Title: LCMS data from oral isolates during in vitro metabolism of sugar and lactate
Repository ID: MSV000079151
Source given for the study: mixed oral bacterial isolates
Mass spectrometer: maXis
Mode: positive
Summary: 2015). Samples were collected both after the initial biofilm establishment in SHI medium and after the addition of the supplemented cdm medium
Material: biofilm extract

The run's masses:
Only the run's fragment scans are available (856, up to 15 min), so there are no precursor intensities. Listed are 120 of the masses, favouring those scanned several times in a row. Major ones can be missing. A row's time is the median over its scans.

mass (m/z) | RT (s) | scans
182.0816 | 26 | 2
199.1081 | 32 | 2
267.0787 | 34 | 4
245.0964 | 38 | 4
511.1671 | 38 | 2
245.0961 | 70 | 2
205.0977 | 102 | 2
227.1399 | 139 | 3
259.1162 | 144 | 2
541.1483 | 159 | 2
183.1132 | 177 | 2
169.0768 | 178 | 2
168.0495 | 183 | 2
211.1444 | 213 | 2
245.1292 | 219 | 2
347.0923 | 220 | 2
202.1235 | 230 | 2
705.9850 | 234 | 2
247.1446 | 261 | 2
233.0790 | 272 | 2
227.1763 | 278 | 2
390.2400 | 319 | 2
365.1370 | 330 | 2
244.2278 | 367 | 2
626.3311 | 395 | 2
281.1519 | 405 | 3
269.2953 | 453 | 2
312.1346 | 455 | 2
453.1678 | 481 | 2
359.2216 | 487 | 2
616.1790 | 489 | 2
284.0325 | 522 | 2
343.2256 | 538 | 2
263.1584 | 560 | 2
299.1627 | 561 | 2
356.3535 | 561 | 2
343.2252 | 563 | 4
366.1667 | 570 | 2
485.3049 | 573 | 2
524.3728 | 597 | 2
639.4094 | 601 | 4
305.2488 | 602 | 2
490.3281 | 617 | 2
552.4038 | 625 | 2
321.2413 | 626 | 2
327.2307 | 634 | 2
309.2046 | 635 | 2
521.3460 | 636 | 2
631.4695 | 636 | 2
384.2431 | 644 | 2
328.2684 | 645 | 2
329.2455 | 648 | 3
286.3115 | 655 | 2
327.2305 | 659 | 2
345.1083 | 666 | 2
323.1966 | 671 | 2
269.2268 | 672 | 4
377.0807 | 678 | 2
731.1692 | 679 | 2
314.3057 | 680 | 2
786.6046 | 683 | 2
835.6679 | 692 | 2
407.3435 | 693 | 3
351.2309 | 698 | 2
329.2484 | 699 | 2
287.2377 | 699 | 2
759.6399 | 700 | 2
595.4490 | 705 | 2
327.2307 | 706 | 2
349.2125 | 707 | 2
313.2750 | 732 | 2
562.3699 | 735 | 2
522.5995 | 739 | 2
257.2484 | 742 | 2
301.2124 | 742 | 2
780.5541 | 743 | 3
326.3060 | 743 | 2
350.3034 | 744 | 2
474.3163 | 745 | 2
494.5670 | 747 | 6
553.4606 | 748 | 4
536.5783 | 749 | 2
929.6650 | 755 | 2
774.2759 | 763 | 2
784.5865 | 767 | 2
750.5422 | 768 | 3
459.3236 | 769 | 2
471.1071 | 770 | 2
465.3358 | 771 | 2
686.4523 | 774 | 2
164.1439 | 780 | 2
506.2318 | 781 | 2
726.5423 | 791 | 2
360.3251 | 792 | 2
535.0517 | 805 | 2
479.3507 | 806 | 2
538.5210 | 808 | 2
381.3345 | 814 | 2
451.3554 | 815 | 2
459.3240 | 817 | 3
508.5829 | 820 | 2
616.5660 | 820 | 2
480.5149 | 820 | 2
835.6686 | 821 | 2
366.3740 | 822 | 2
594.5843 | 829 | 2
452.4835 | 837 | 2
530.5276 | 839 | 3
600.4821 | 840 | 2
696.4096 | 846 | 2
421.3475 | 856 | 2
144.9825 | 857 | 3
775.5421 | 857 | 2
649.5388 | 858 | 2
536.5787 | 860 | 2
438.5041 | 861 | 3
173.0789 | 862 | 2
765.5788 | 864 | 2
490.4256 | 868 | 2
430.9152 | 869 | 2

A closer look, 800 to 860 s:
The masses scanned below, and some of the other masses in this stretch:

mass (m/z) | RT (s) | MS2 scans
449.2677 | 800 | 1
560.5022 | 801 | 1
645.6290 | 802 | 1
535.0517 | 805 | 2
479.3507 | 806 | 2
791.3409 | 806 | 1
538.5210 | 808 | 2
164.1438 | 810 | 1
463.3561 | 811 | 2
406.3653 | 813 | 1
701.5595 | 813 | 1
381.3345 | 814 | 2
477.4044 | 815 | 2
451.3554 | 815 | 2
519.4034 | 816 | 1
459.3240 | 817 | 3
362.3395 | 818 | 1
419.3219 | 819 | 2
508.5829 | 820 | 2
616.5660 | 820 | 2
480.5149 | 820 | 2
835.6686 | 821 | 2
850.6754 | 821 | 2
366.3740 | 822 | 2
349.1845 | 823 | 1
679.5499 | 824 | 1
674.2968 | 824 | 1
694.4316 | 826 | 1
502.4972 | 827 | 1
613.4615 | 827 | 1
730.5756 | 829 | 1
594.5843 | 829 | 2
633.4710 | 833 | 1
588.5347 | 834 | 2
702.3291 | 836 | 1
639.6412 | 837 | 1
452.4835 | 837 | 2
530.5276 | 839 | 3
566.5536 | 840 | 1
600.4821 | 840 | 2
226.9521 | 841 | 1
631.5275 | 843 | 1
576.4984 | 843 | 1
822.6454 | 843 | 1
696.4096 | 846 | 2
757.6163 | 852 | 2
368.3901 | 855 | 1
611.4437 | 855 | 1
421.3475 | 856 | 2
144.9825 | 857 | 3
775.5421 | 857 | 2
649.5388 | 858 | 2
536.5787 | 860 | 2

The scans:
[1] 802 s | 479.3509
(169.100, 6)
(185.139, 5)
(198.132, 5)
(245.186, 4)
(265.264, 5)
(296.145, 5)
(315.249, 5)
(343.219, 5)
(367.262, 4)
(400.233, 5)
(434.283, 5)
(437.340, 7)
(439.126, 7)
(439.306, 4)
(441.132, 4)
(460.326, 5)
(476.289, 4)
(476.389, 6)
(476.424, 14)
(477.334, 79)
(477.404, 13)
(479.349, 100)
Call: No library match. Formula candidates: C27H47N2O5+ 0.09.

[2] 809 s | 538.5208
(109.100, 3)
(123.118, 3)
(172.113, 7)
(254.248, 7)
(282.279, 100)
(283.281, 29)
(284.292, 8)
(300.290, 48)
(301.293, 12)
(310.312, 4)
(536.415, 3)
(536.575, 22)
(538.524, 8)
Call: C34H68NO3+; most likely C34H67NO3 as [M+H]+. No structure assigned.
Fragment ions:
m/z 538.524 C34H68NO3+ (precursor)
m/z 300.290 C18H38NO2+
m/z 284.292 C18H38NO+
m/z 282.279 C18H36NO+
m/z 254.248 C16H32NO+
Ranked candidates for C34H67NO3 [M+H]+:
2-(hexadecanoylamino)ethyl hexadecanoate, CCCCCCCCCCCCCCCC(=O)NCCOC(=O)CCCCCCCCCCCCCCC: 24%
N-hexadecanoyl-N-(2-hydroxyethyl)hexadecanamide, CCCCCCCCCCCCCCCC(=O)N(CCO)C(=O)CCCCCCCCCCCCCCC: 6%
none of these: 70%

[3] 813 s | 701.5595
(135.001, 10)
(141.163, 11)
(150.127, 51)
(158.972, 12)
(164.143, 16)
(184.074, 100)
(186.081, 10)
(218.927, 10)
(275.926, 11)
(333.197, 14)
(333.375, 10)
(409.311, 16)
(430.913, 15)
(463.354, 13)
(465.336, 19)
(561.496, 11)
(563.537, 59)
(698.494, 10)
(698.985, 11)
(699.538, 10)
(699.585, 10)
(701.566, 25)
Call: SM 34:2;O2, C39H77N2O6P, [M+H]+; sphingomyelin by its class-specific fragments.
Fragment ions:
m/z 701.566 C39H78N2O6P+ (precursor)
m/z 465.336 C24H50O6P+
m/z 463.354 C25H52O5P+
m/z 164.143 C11H18N+
m/z 150.127 C10H16N+
m/z 141.163 C10H21+

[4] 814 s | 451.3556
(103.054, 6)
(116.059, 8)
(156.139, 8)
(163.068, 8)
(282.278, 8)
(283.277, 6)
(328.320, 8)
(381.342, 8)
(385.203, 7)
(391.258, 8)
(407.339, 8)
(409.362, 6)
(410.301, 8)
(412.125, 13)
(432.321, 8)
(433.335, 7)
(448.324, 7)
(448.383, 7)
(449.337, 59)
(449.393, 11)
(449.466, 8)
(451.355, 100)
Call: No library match. Formula candidates: C26H47N2O4+ 0.15.

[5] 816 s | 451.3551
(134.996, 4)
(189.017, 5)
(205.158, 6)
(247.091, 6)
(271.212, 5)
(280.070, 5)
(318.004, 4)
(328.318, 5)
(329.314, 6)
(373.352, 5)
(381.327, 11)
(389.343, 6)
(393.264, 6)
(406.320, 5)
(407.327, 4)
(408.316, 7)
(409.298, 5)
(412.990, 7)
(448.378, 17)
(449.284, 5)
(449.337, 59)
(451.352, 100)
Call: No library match. Formula candidates: C26H47N2O4+ 0.12.

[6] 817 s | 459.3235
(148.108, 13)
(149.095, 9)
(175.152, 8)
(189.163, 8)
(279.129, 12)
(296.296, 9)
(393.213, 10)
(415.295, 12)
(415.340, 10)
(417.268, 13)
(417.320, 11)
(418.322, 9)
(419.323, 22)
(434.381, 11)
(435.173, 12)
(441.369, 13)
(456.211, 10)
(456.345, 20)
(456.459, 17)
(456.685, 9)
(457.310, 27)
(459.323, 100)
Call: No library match. No confident formula.

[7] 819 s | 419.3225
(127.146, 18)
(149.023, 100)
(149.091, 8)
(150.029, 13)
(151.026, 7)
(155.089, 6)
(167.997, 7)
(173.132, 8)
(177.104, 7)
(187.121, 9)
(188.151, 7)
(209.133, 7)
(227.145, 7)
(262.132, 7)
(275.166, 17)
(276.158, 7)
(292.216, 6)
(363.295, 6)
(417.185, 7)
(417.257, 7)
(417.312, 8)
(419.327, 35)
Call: C26H43O4+; most likely C26H42O4 as [M+H]+. No structure assigned. This scan alone may not settle the call.
Fragment ions:
m/z 275.166 C17H23O3+
m/z 209.133 C16H17+
m/z 173.132 C13H17+
m/z 149.023 C8H5O3+
Ranked candidates for C26H42O4 [M+H]+:
Diisononyl phthalate, CC(C)CCCCCCOC(=O)c1ccccc1C(=O)OCCCCCCC(C)C: 8%
Dinonyl phthalate, CCCCCCCCCOC(=O)c1ccccc1C(=O)OCCCCCCCCC: 3%
Di(2-nonyl) phthalate, CCCCCCCC(C)OC(=O)c1ccccc1C(=O)OC(C)CCCCCCC: 3%
Octyl decyl phthalate, CCCCCCCCCCOC(=O)c1ccccc1C(=O)OCCCCCCCC: 3%
bis(7-methyloctan-2-yl) benzene-1,2-dicarboxylate, CC(C)CCCCC(C)OC(=O)c1ccccc1C(=O)OC(C)CCCCC(C)C: 3%
none of these: 80%

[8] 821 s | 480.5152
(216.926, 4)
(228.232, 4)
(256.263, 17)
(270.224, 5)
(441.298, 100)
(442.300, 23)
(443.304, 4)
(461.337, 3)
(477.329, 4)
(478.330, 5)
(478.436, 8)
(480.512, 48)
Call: Tentative composition C32H66NO+. Much of the strong signal is not assigned to this ion.

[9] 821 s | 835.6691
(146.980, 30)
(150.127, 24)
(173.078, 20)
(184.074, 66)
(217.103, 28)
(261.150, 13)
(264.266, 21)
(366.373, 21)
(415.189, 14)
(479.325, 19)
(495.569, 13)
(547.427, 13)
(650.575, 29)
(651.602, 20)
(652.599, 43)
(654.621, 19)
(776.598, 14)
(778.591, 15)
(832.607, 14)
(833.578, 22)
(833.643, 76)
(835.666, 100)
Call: Composition C47H93N2NaO6P+; not identified further. Another ion of the same compound would help confirm this.
Fragment ions:
m/z 835.666 C47H93N2NaO6P+ (precursor)
m/z 776.598 C44H84NNaO6P+ loss of C3H9N
m/z 366.373 C24H48NO+

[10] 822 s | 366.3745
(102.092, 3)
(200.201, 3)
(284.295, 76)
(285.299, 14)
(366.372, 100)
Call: Likely N-cyclohexyloctadecanamide, CCCCCCCCCCCCCCCCCC(=O)NC1CCCCC1 or a close isomer (C24H47NO, [M+H]+).
Fragment ions:
m/z 366.372 C24H48NO+ (precursor)
m/z 284.295 C18H38NO+ loss of C6H10

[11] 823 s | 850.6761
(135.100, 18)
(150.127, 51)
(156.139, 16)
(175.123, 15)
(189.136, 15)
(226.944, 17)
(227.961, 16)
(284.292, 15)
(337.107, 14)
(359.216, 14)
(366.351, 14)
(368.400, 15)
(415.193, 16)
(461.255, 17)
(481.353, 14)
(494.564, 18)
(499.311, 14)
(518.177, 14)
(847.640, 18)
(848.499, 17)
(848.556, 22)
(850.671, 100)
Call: Probably HexCer 42:1;O3, C48H93NO9, as [M+Na]+. Another ion of the same compound would help confirm this.
Fragment ions:
m/z 850.671 C48H93NNaO9+ (precursor)
m/z 494.564 C34H72N+
m/z 284.292 C18H38NO+
m/z 156.139 C9H18NO+
m/z 150.127 C10H16N+
m/z 135.100 C6H15O3+

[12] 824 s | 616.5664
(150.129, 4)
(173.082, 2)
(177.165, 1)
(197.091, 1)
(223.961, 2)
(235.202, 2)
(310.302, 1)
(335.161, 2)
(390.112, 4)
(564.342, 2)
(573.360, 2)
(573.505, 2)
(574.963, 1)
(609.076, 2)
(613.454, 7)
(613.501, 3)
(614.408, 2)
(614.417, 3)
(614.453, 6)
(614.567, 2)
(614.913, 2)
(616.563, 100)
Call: Tentative composition C38H75NNaO3+. Another ion of the same compound would help confirm this.

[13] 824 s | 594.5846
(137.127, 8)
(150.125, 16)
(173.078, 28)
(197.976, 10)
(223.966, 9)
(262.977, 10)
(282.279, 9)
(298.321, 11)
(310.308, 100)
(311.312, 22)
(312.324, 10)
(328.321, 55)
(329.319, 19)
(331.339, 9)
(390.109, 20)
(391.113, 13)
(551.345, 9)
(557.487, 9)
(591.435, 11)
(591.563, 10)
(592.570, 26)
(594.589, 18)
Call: Tentative composition C38H76NO3+.

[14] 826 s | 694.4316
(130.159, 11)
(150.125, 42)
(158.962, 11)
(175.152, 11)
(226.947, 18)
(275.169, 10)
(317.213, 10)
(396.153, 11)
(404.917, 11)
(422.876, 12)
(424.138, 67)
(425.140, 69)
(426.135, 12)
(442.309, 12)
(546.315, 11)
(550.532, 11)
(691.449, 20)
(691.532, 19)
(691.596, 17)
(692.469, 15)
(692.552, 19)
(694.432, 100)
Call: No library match. No confident formula. Fragments with one fitting formula: 130.159 C8H20N+.

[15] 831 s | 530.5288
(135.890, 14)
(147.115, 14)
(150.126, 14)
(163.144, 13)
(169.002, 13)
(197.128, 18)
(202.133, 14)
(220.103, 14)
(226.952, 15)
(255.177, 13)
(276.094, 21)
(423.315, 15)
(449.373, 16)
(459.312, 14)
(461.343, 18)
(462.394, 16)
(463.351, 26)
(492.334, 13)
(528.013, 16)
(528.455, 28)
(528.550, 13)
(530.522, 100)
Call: Tentative composition C34H69NNaO+. Another ion of the same compound would help confirm this. Much of the strong signal is not assigned to this ion.

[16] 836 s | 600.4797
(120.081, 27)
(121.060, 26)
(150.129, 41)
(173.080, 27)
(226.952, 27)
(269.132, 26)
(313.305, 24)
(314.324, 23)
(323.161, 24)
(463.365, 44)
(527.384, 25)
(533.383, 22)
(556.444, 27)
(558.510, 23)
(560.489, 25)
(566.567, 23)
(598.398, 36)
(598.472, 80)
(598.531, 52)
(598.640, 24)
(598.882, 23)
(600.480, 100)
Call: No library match. No confident formula. Fragments with one fitting formula: 150.129 C10H16N+.

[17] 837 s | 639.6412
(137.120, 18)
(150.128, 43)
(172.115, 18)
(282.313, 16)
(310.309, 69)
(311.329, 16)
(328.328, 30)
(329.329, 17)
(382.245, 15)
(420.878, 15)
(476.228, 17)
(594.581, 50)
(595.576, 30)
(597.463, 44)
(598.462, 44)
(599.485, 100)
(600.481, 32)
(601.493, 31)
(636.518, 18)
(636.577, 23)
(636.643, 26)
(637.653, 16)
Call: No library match. No confident formula. Neutral losses: C2H7N to 594.581.

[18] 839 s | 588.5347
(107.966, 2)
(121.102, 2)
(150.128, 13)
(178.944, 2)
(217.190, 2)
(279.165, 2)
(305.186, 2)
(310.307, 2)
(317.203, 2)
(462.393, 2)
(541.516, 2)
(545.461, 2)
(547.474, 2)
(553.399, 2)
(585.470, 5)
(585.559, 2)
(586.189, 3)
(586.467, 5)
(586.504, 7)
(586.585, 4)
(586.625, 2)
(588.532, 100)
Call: Tentative composition C36H71NNaO3+. Another ion of the same compound would help confirm this.

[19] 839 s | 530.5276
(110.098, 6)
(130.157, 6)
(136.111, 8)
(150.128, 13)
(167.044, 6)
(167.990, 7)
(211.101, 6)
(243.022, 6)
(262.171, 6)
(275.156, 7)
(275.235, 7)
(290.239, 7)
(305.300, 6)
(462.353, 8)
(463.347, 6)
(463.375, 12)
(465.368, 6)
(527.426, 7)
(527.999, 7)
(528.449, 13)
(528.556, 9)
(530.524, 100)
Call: Tentative composition C34H69NNaO+. Another ion of the same compound would help confirm this.

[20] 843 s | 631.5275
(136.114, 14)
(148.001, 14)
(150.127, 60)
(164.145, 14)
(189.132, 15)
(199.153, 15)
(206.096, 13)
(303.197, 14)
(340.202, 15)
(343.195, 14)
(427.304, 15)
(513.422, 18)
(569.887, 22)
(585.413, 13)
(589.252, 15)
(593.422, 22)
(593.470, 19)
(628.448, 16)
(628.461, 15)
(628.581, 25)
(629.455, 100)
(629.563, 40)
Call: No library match. No confident formula. Fragments with one fitting formula: 164.145 C11H18N+.

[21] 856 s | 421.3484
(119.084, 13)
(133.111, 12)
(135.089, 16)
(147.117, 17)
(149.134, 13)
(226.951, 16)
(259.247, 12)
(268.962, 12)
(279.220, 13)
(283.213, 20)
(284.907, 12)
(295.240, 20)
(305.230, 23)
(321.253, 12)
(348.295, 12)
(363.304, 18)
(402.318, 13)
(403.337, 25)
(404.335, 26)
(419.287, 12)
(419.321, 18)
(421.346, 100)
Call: Tentative composition C30H45O+. This scan alone may not settle the call. Much of the strong signal is not assigned to this ion.

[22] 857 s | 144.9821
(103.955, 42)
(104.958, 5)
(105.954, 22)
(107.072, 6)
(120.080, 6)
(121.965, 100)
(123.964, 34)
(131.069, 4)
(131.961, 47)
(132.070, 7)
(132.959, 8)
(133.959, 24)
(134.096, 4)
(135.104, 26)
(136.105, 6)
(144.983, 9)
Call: Reads as inorganic or metal-containing ion.

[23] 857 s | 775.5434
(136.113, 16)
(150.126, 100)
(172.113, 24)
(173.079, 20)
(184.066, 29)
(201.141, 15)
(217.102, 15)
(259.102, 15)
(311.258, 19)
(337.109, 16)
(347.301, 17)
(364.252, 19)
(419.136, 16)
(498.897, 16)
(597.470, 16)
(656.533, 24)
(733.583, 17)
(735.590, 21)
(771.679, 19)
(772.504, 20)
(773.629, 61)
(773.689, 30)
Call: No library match. No confident formula. Fragments with one fitting formula: 136.113 C9H14N+.

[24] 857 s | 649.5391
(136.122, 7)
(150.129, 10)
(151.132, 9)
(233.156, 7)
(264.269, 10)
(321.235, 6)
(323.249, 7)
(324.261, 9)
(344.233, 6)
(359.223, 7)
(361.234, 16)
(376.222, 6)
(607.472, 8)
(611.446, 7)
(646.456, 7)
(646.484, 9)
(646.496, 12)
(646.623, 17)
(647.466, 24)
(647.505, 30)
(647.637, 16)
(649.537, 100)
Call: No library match. No confident formula. Fragments with one fitting formula: 150.129 C10H16N+.

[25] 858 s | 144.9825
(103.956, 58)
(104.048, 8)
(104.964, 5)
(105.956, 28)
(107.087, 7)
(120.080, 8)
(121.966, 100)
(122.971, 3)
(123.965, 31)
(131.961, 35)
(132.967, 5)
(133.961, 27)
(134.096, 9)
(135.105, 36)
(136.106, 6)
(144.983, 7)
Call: Reads as inorganic or metal-containing ion.

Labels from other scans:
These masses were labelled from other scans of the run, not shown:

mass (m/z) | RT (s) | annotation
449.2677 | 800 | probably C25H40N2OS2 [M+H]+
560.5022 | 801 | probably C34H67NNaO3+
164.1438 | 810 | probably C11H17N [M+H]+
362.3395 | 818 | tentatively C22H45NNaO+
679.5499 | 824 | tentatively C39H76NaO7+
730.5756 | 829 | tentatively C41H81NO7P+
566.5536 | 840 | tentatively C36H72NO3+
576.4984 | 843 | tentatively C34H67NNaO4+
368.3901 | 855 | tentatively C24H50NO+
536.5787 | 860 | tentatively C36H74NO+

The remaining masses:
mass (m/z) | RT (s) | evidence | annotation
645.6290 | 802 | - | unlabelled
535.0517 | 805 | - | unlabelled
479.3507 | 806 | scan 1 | unlabelled
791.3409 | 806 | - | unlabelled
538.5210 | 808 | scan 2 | probably C34H67NO3 [M+H]+
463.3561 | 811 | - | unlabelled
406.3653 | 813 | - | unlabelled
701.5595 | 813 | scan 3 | SM 34:2;O2, C39H77N2O6P [M+H]+
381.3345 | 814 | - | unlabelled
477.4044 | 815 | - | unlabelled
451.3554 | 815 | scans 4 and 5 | unlabelled
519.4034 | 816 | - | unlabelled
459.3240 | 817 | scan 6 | unlabelled
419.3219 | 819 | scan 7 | probably C26H42O4 [M+H]+
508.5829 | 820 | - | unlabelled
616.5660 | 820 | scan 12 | tentatively C38H75NNaO3+
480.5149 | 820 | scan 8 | tentatively C32H66NO+ (the spectrum may be mixed)
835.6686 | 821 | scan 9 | probably C47H93N2NaO6P+
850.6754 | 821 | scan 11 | likely HexCer 42:1;O3, C48H93NO9 [M+Na]+
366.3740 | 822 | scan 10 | likely N-cyclohexyloctadecanamide or an isomer, C24H47NO [M+H]+, usually a lab contaminant
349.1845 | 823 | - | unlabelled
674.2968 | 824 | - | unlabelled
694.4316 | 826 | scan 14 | unlabelled
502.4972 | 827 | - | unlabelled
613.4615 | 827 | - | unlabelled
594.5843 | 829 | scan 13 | tentatively C38H76NO3+
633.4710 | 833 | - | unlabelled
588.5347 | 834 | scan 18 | tentatively C36H71NNaO3+
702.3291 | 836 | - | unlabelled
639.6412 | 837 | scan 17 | unlabelled
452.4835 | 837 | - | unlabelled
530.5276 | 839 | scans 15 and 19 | tentatively C34H69NNaO+ (the spectrum may be mixed)
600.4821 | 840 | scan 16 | unlabelled
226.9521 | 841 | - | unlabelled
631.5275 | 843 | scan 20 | unlabelled
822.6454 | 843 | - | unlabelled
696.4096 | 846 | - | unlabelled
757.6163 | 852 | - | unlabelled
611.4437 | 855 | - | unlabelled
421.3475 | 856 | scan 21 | tentatively C30H45O+ (the spectrum may be mixed)
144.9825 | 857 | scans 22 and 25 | probably an inorganic or metal-containing ion
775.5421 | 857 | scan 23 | unlabelled
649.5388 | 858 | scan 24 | unlabelled